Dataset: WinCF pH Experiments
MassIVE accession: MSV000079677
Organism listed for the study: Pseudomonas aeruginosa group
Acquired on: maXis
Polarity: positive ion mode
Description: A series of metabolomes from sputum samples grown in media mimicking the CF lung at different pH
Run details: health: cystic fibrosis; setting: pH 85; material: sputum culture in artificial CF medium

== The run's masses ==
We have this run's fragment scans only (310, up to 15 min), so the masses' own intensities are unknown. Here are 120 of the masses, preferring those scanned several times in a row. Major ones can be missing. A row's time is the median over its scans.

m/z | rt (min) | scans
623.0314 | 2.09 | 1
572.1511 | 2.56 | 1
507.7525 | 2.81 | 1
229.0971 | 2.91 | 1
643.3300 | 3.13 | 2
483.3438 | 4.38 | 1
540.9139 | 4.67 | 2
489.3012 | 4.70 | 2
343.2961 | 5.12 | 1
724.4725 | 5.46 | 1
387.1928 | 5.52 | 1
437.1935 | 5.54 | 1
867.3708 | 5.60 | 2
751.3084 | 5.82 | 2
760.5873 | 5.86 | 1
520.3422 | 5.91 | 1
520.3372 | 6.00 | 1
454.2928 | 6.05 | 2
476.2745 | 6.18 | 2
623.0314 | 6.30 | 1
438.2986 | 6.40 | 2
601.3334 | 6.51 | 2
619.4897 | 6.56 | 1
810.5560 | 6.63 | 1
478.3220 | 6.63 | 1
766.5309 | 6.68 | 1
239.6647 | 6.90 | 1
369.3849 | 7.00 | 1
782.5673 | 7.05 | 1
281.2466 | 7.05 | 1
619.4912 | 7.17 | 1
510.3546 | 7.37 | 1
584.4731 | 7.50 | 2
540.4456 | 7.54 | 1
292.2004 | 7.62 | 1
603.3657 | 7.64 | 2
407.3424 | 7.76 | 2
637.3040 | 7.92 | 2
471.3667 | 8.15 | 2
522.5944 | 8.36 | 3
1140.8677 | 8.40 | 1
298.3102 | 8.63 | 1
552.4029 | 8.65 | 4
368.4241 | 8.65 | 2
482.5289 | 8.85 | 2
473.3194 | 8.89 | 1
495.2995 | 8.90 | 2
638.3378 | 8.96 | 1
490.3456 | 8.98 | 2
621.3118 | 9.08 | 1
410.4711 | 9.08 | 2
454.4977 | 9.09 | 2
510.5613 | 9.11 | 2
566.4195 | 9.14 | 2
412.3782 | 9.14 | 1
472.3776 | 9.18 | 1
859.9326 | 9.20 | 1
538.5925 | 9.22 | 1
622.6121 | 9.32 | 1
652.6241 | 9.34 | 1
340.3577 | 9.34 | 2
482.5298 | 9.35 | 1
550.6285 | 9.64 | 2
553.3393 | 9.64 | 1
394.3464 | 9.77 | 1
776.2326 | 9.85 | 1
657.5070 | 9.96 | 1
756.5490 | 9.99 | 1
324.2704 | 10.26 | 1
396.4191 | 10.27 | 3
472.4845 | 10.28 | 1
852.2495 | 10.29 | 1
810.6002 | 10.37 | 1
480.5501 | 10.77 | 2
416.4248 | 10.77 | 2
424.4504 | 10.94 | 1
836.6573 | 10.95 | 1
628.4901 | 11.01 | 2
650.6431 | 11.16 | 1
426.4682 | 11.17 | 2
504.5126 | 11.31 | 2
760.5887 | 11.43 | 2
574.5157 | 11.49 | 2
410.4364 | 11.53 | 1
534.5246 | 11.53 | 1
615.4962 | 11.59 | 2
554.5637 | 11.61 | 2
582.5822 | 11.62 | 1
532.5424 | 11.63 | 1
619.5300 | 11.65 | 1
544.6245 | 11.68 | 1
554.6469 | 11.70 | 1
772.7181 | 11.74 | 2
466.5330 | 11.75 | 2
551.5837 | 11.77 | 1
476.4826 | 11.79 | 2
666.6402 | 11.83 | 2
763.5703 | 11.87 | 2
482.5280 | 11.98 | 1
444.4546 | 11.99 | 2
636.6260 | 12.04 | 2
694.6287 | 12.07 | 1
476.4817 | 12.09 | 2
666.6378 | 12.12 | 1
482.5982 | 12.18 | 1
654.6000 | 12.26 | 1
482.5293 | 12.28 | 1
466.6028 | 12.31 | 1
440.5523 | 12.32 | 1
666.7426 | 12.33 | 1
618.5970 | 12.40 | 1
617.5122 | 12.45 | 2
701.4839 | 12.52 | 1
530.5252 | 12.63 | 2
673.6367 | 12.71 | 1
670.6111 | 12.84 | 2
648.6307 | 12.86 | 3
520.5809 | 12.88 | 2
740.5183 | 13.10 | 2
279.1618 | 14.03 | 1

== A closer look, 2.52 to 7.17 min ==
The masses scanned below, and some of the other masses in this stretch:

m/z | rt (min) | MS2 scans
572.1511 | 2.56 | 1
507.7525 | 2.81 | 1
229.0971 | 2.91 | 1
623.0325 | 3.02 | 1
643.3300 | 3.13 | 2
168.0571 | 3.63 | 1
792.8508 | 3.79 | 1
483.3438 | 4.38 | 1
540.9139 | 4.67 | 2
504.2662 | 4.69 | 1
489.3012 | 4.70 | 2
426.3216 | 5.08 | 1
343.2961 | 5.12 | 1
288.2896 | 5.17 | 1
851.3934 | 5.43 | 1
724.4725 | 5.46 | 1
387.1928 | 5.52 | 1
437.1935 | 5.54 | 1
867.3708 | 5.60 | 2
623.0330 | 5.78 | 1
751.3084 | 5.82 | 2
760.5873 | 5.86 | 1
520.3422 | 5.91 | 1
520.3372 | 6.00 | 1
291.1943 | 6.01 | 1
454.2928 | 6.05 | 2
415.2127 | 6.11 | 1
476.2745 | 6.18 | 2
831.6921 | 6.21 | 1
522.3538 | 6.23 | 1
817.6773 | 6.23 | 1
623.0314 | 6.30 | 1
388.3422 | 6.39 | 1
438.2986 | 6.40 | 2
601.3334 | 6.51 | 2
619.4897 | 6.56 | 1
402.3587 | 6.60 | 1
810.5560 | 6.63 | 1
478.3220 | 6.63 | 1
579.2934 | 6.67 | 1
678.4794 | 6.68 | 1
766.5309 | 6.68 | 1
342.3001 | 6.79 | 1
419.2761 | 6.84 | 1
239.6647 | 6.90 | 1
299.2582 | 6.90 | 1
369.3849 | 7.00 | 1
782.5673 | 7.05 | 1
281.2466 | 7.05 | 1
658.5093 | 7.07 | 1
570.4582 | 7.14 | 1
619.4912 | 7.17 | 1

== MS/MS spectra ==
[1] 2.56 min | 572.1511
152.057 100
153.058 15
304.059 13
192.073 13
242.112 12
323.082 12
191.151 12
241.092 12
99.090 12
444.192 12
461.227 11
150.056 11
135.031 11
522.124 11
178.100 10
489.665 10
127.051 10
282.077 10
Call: Best ion formula, uncertain: C20H27N7O11P+. (p = 0.58).
Candidates for C20H26N7O11P [M+H]+, with the chance of each:
Cc1cn(C2CC(OP(=O)(O)OCC3OC(n4cnc5c(=O)[nH]c(N)nc54)CC3O)C(CO)O2)c(=O)[nH]c1=O 20%
Cc1cn(C2CC(CO)C(OP(=O)(O)OCC3OC(n4cnc5c(=O)[nH]c(N)nc54)CC3O)O2)c(=O)[nH]c1=O 5%
Cc1cn(C2CC(O)C(COP(=O)(O)OC3CC(n4cnc5c(=O)[nH]c(N)nc54)OC3CO)O2)c(=O)[nH]c1=O 4%
other 71%
Peaks:
191.151 C7H19N4O2+

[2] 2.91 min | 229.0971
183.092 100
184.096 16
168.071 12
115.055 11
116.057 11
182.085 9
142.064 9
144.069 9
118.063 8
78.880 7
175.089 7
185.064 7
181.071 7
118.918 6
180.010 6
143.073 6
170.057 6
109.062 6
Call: C13H13N2O2+; most likely C13H12N2O2 as [M+H]+. No structure assigned. (p = 0.90).
Candidates for C13H12N2O2 [M+H]+, with the chance of each:
1,4,10,10a-tetrahydrophenazine-1-carboxylic acid, O=C(O)C1C=CCC2=Nc3ccccc3NC21 16%
1,4,5,10-tetrahydrophenazine-1-carboxylic acid, O=C(O)C1C=CCC2=C1Nc1ccccc1N2 6%
other 78%
Peaks:
142.064 C10H8N+ (C3H5NO2 lost)
183.092 C12H11N2+ (CH2O2 lost)

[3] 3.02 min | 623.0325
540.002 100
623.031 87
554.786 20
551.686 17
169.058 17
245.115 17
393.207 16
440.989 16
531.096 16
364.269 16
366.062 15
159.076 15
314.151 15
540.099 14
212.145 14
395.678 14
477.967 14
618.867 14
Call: Fragments with one fitting formula: 159.076 C6H11N2O3+. No confident formula. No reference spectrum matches.

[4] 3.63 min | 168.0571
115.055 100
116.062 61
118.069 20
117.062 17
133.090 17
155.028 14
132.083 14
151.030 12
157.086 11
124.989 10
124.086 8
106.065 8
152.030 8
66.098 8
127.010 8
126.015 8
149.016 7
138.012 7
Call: Best ion formula, uncertain: C9H11ClN+. This spectrum alone may not be enough to confirm it. Some main peaks are unassigned, so the spectrum may be mixed.

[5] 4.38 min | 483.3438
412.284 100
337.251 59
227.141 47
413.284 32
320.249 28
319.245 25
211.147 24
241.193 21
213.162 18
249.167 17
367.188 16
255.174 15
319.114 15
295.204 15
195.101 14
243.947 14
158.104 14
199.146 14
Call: Likely glycocholic acid, CC(CCC(=O)NCC(=O)O)C1CCC2C3C(O)CC4CC(O)CCC4(C)C3CC(O)C12C or a close isomer (C26H43NO6, [M+NH4]+). (p = 0.90). Class: Steroids and steroid derivatives.
Candidates for C26H43NO6 [M+NH4]+, with the chance of each:
glycocholic acid, CC(CCC(=O)NCC(=O)O)C1CCC2C3C(O)CC4CC(O)CCC4(C)C3CC(O)C12C 24%
CC(CCC(=O)NCC(=O)O)C1CCC2C3CC(O)C4CC(O)CCC4(C)C3CC(O)C12C 11%
CC(CCC(=O)NCC(=O)O)C1CCC2C3CC(O)C4C(O)CCCC4(C)C3CC(O)C12C 6%
CC(CCC(=O)NCOC=O)C1CCC2C3C(O)CC4CC(O)CCC4(C)C3CC(O)C12C 4%
other 55%
Peaks:
195.101 C11H15O3+
211.147 C16H19+
241.193 C18H25+
255.174 C18H23O+
319.245 C17H35O5+
320.249 C24H32+•
337.251 C24H33O+
412.284 C26H38NO3+

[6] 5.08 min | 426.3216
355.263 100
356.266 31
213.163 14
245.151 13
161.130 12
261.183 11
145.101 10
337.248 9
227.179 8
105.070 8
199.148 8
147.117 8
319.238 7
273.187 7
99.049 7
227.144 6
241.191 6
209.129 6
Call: Likely cholic acid, CC(CCC(=O)O)C1CCC2C3C(O)CC4CC(O)CCC4(C)C3CC(O)C12C or a close isomer (C24H40O5, [M+NH4]+). This scan alone may not settle the call. (p = 0.83).
Candidates for C24H40O5 [M+NH4]+, with the chance of each:
cholic acid, CC(CCC(=O)O)C1CCC2C3C(O)CC4CC(O)CCC4(C)C3CC(O)C12C 31%
Muricholic acid, CC(CCC(=O)O)C1CCC2C3C(O)C(O)C4CC(O)CCC4(C)C3CCC12C 11%
CC(CCC(=O)O)C1CC(O)C2C3CCC4CC(O)CCC4(C)C3C(O)CC12C 4%
1beta,3alpha,7alpha-Trihydroxy-5beta-cholan-24-oic Acid, CC(CCC(=O)O)C1CCC2C3C(O)CC4CC(O)CC(O)C4(C)C3CCC12C 4%
1,3,12-Trihydroxycholan-24-oic acid, CC(CCC(=O)O)C1CCC2C3CCC4CC(O)CC(O)C4(C)C3CC(O)C12C 4%
other 46%
Peaks:
105.070 C8H9+
145.101 C11H13+
147.117 C11H15+
199.148 C15H19+
213.163 C16H21+
227.144 C16H19O+
227.179 C17H23+
355.263 C24H35O2+

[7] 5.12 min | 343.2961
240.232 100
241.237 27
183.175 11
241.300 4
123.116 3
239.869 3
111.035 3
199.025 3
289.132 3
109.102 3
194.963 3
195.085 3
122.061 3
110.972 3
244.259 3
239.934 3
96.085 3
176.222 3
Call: Ion formula C19H39N2O3+; adduct and structure open. This scan alone may not settle the call. (p = 0.98).
Peaks:
183.175 C12H23O+
240.232 C15H30NO+

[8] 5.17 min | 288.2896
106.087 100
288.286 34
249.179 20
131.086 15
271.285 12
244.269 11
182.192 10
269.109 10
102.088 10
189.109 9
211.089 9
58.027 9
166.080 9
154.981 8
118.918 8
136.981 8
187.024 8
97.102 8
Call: Best ion formula, uncertain: C17H38NO2+. (p = 0.88).
Candidates for C17H34O2 [M+NH4]+, with the chance of each:
Methyl hexadecanoate, CCCCCCCCCCCCCCCC(=O)OC 25%
FA 17:0, CCCCCCCCCCCCCCCCC(=O)O 15%
other 60%
Peaks:
97.102 C7H13+
106.087 C4H12NO2+

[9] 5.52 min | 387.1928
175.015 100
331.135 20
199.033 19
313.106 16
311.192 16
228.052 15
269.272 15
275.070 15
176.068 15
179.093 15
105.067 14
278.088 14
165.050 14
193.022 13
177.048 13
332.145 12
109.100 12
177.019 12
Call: Best ion formula, uncertain: C21H27N2O5+. This scan alone may not settle the call.

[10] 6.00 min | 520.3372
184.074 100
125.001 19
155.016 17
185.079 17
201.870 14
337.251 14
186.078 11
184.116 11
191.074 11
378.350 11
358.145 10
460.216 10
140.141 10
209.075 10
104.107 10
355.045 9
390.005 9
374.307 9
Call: A weak lead: LPC 18:2, C26H50NO7P, [M+H]+.

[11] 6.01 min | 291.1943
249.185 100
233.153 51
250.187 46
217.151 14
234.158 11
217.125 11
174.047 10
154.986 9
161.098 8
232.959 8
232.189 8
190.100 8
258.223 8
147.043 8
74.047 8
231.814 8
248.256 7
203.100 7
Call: Best ion formula, uncertain: C18H27O3+. (p = 0.87).
Peaks:
147.043 C9H7O2+
233.153 C15H21O2+ (C3H6O lost)
249.185 C16H25O2+ (C2H2O lost)

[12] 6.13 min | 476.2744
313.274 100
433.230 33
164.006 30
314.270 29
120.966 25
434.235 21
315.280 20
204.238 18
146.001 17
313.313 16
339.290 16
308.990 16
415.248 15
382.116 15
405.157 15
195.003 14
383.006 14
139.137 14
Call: C21H44NNaO7P+; most likely C21H44NO7P as [M+Na]+. No structure assigned.

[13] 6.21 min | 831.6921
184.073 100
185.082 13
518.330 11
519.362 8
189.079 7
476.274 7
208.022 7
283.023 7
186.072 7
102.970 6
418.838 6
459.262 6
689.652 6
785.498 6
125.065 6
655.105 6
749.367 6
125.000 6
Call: Best ion formula, uncertain: C47H96N2O7P+.
Peaks:
125.000 C2H6O4P+
184.073 C5H15NO4P+
185.082 C9H13O4+

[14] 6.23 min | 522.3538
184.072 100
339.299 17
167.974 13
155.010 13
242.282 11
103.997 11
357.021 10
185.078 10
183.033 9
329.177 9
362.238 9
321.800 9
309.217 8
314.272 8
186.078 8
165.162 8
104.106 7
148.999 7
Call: Best ion formula, uncertain: C26H53NO7P+. (p = 0.83).
Peaks:
103.997 C2H2NO4+
104.106 C5H14NO+
148.999 C4H6O4P+
155.010 C3H8O5P+
184.072 C5H15NO4P+
309.217 C15H34O4P+

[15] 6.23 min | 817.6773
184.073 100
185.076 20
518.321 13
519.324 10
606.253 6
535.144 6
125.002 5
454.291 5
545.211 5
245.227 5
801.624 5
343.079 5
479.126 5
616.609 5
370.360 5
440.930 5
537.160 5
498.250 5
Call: Probably PC O-38:2, C46H90NO7P, as [M+NH4]+. (p = 0.75).
Peaks:
184.073 C5H15NO4P+
245.227 C18H29+
454.291 C21H45NO7P+

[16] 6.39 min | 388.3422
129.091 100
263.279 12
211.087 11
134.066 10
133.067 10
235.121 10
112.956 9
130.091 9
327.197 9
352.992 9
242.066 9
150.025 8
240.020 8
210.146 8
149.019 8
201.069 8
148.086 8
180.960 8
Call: Best ion formula, uncertain: C22H46NO4+. (p = 0.87).
Peaks:
129.091 C7H13O2+

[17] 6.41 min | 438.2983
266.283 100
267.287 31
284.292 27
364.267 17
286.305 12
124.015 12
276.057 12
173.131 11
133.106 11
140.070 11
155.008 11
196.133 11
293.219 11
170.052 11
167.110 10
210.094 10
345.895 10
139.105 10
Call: Best ion formula, uncertain: C21H45NO6P+.

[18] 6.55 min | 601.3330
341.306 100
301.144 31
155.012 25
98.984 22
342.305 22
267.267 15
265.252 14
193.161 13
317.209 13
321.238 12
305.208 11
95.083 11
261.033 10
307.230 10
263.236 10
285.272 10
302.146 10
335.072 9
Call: Probably LPI 18:0, C27H53O12P, as [M+H]+. (p = 0.75).
Peaks:
98.984 H4O4P+
263.236 C18H31O+
265.252 C18H33O+
267.267 C18H35O+
301.144 C18H21O4+
317.209 C20H29O3+
335.072 C9H20O11P+
341.306 C21H41O3+

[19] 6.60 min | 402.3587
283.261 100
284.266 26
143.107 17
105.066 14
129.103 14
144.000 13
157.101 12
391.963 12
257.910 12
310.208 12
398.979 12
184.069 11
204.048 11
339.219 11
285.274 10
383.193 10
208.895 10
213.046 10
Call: Best ion formula, uncertain: C23H48NO4+. Some main peaks are unassigned, so the spectrum may be mixed.

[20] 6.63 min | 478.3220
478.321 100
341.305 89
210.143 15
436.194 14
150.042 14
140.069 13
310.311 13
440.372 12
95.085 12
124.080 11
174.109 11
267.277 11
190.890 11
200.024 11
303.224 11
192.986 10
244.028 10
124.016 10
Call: Fragments with one fitting formula: 95.085 C7H11+. No confident formula. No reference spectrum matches.

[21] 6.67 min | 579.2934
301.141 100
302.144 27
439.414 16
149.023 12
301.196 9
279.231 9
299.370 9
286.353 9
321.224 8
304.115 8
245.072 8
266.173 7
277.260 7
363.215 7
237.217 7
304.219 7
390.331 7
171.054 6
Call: Best ion formula, uncertain: C32H44NaO8+. (p = 0.58).
Peaks:
149.023 C8H5O3+
301.141 C16H22NaO4+
301.196 C23H25+

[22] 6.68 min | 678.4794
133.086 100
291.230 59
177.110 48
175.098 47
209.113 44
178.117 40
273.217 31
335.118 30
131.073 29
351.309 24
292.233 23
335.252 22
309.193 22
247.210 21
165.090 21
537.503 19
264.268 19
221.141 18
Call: Ion formula C35H68NO11+; adduct and structure open. This scan alone may not settle the call.

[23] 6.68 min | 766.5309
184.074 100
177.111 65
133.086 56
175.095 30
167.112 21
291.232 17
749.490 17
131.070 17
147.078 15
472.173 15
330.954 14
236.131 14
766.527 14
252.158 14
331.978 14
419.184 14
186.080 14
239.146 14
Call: Fragments with one fitting formula: 133.086 C6H13O3+. No confident formula. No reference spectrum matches.

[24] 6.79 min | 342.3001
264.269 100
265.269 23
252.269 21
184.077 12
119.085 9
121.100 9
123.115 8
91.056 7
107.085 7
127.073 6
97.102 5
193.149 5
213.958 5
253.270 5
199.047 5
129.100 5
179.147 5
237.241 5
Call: A weak lead: Cer 20:1;O2, C20H39NO3, [M+H]+. (p = 0.58).
Peaks:
97.102 C7H13+
107.085 C8H11+
119.085 C9H11+
252.269 C17H34N+ (C3H6O3 lost)
264.269 C18H34N+ (C2H6O3 lost)

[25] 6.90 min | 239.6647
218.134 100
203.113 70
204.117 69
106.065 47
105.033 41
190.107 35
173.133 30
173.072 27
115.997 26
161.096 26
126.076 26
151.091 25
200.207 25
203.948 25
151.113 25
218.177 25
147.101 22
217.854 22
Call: No confident formula. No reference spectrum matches.

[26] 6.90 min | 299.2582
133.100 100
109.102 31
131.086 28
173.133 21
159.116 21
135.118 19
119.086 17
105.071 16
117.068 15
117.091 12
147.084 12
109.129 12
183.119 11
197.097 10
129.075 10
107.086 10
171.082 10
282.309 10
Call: Best ion formula, uncertain: C18H35O3+. (p = 0.89).
Peaks:
107.086 C8H11+
109.102 C8H13+
117.091 C6H13O2+
119.086 C9H11+
131.086 C10H11+
133.100 C10H13+
159.116 C12H15+

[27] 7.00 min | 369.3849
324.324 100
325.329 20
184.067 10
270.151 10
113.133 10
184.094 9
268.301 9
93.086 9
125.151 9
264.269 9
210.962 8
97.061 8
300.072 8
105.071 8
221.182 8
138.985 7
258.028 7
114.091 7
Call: Best ion formula, uncertain: C23H49N2O+. (p = 0.69).
Candidates for C23H48N2O [M+H]+, with the chance of each:
Stearamidopropyl dimethylamine, CCCCCCCCCCCCCCCCCC(=O)NCCCN(C)C 24%
N-[3-(dimethylamino)propyl]-16-methylheptadecanamide, CC(C)CCCCCCCCCCCCCCC(=O)NCCCN(C)C 7%
other 69%
Peaks:
105.071 C8H9+
113.133 C8H17+
114.091 C6H12NO+
268.301 C18H38N+
324.324 C21H42NO+ (C2H7N lost)

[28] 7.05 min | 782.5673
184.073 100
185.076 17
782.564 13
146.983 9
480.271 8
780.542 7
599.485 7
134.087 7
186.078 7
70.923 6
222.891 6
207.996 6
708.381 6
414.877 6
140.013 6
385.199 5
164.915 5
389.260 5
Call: Probably PC 36:4, C44H80NO8P, as [M+H]+. (p = 0.75).
Peaks:
184.073 C5H15NO4P+
480.271 C22H43NO8P+
782.564 C44H81NO8P+ (precursor)

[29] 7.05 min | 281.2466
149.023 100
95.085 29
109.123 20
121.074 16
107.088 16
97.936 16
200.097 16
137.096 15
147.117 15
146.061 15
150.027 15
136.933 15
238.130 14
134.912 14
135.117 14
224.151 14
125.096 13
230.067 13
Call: Best ion formula, uncertain: C18H33O2+. This scan alone may not settle the call. Some main peaks are unassigned, so the spectrum may be mixed.

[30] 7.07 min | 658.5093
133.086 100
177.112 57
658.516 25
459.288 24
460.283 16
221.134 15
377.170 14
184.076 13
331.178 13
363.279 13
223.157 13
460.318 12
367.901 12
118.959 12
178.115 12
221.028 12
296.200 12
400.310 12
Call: Best ion formula, uncertain: C33H72NO11+. (p = 0.65).
Candidates for C33H68O11 [M+NH4]+, with the chance of each:
C13-Alcohol-10-ethoxylate, CCCCCCCCCCCCCOCCOCCOCCOCCOCCOCCOCCOCCOCCOCCO 19%
other 81%
Peaks:
133.086 C6H13O3+
177.112 C8H17O4+
184.076 C12H10NO+
221.028 C7H9O8+
223.157 C13H21NO2+•
296.200 C20H26NO+
658.516 C33H72NO11+ (precursor)

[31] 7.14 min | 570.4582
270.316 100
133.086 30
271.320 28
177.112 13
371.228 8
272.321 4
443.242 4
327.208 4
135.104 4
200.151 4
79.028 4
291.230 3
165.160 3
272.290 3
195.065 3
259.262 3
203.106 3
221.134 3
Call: Best ion formula, uncertain: C29H64NO9+. (p = 0.58).
Peaks:
133.086 C6H13O3+
177.112 C8H17O4+
270.316 C18H40N+
371.228 C16H35O9+

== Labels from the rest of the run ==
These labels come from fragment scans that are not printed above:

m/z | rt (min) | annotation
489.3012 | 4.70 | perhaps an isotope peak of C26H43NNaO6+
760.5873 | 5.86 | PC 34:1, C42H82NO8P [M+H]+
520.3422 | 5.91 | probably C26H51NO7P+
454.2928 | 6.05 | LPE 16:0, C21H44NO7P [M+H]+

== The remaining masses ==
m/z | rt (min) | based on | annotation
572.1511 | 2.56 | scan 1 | tentatively C20H27N7O11P+
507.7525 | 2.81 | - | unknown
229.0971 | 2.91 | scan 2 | probably C13H12N2O2 [M+H]+
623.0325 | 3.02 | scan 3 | unknown
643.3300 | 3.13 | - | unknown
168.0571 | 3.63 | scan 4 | tentatively C9H11ClN+ (the spectrum may be mixed)
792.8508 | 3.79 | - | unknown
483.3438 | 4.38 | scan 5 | likely glycocholic acid or an isomer, C26H43NO6 [M+NH4]+
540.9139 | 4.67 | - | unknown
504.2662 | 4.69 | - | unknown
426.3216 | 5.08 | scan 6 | likely cholic acid or an isomer, C24H40O5 [M+NH4]+
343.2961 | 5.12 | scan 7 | probably C19H39N2O3+
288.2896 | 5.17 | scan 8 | tentatively C17H38NO2+
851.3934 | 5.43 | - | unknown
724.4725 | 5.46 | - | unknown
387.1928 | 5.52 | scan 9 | tentatively C21H27N2O5+
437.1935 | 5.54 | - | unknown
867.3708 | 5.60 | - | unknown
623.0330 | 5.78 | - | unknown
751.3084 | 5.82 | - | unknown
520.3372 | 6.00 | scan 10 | tentatively LPC 18:2, C26H50NO7P [M+H]+
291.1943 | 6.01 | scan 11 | tentatively C18H27O3+
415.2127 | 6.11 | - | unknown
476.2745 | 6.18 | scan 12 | probably C21H44NO7P [M+Na]+
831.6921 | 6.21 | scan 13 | tentatively C47H96N2O7P+
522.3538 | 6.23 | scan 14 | tentatively C26H53NO7P+
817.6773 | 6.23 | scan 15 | likely PC O-38:2, C46H90NO7P [M+NH4]+
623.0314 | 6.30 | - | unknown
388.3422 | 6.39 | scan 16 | tentatively C22H46NO4+
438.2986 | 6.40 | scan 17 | tentatively C21H45NO6P+
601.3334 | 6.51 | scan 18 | likely LPI 18:0, C27H53O12P [M+H]+
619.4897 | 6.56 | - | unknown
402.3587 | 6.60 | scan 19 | tentatively C23H48NO4+ (the spectrum may be mixed)
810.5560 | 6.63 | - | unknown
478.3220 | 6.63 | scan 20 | unknown
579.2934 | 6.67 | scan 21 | tentatively C32H44NaO8+
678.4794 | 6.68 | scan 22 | probably C35H68NO11+
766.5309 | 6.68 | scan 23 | unknown
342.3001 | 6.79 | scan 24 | tentatively Cer 20:1;O2, C20H39NO3 [M+H]+
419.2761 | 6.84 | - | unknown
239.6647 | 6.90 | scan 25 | unknown
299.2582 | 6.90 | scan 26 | tentatively C18H35O3+
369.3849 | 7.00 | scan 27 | tentatively C23H49N2O+
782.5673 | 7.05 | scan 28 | likely PC 36:4, C44H80NO8P [M+H]+
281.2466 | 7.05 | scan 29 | tentatively C18H33O2+ (the spectrum may be mixed)
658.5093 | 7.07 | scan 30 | tentatively C33H72NO11+
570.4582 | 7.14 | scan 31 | tentatively C29H64NO9+
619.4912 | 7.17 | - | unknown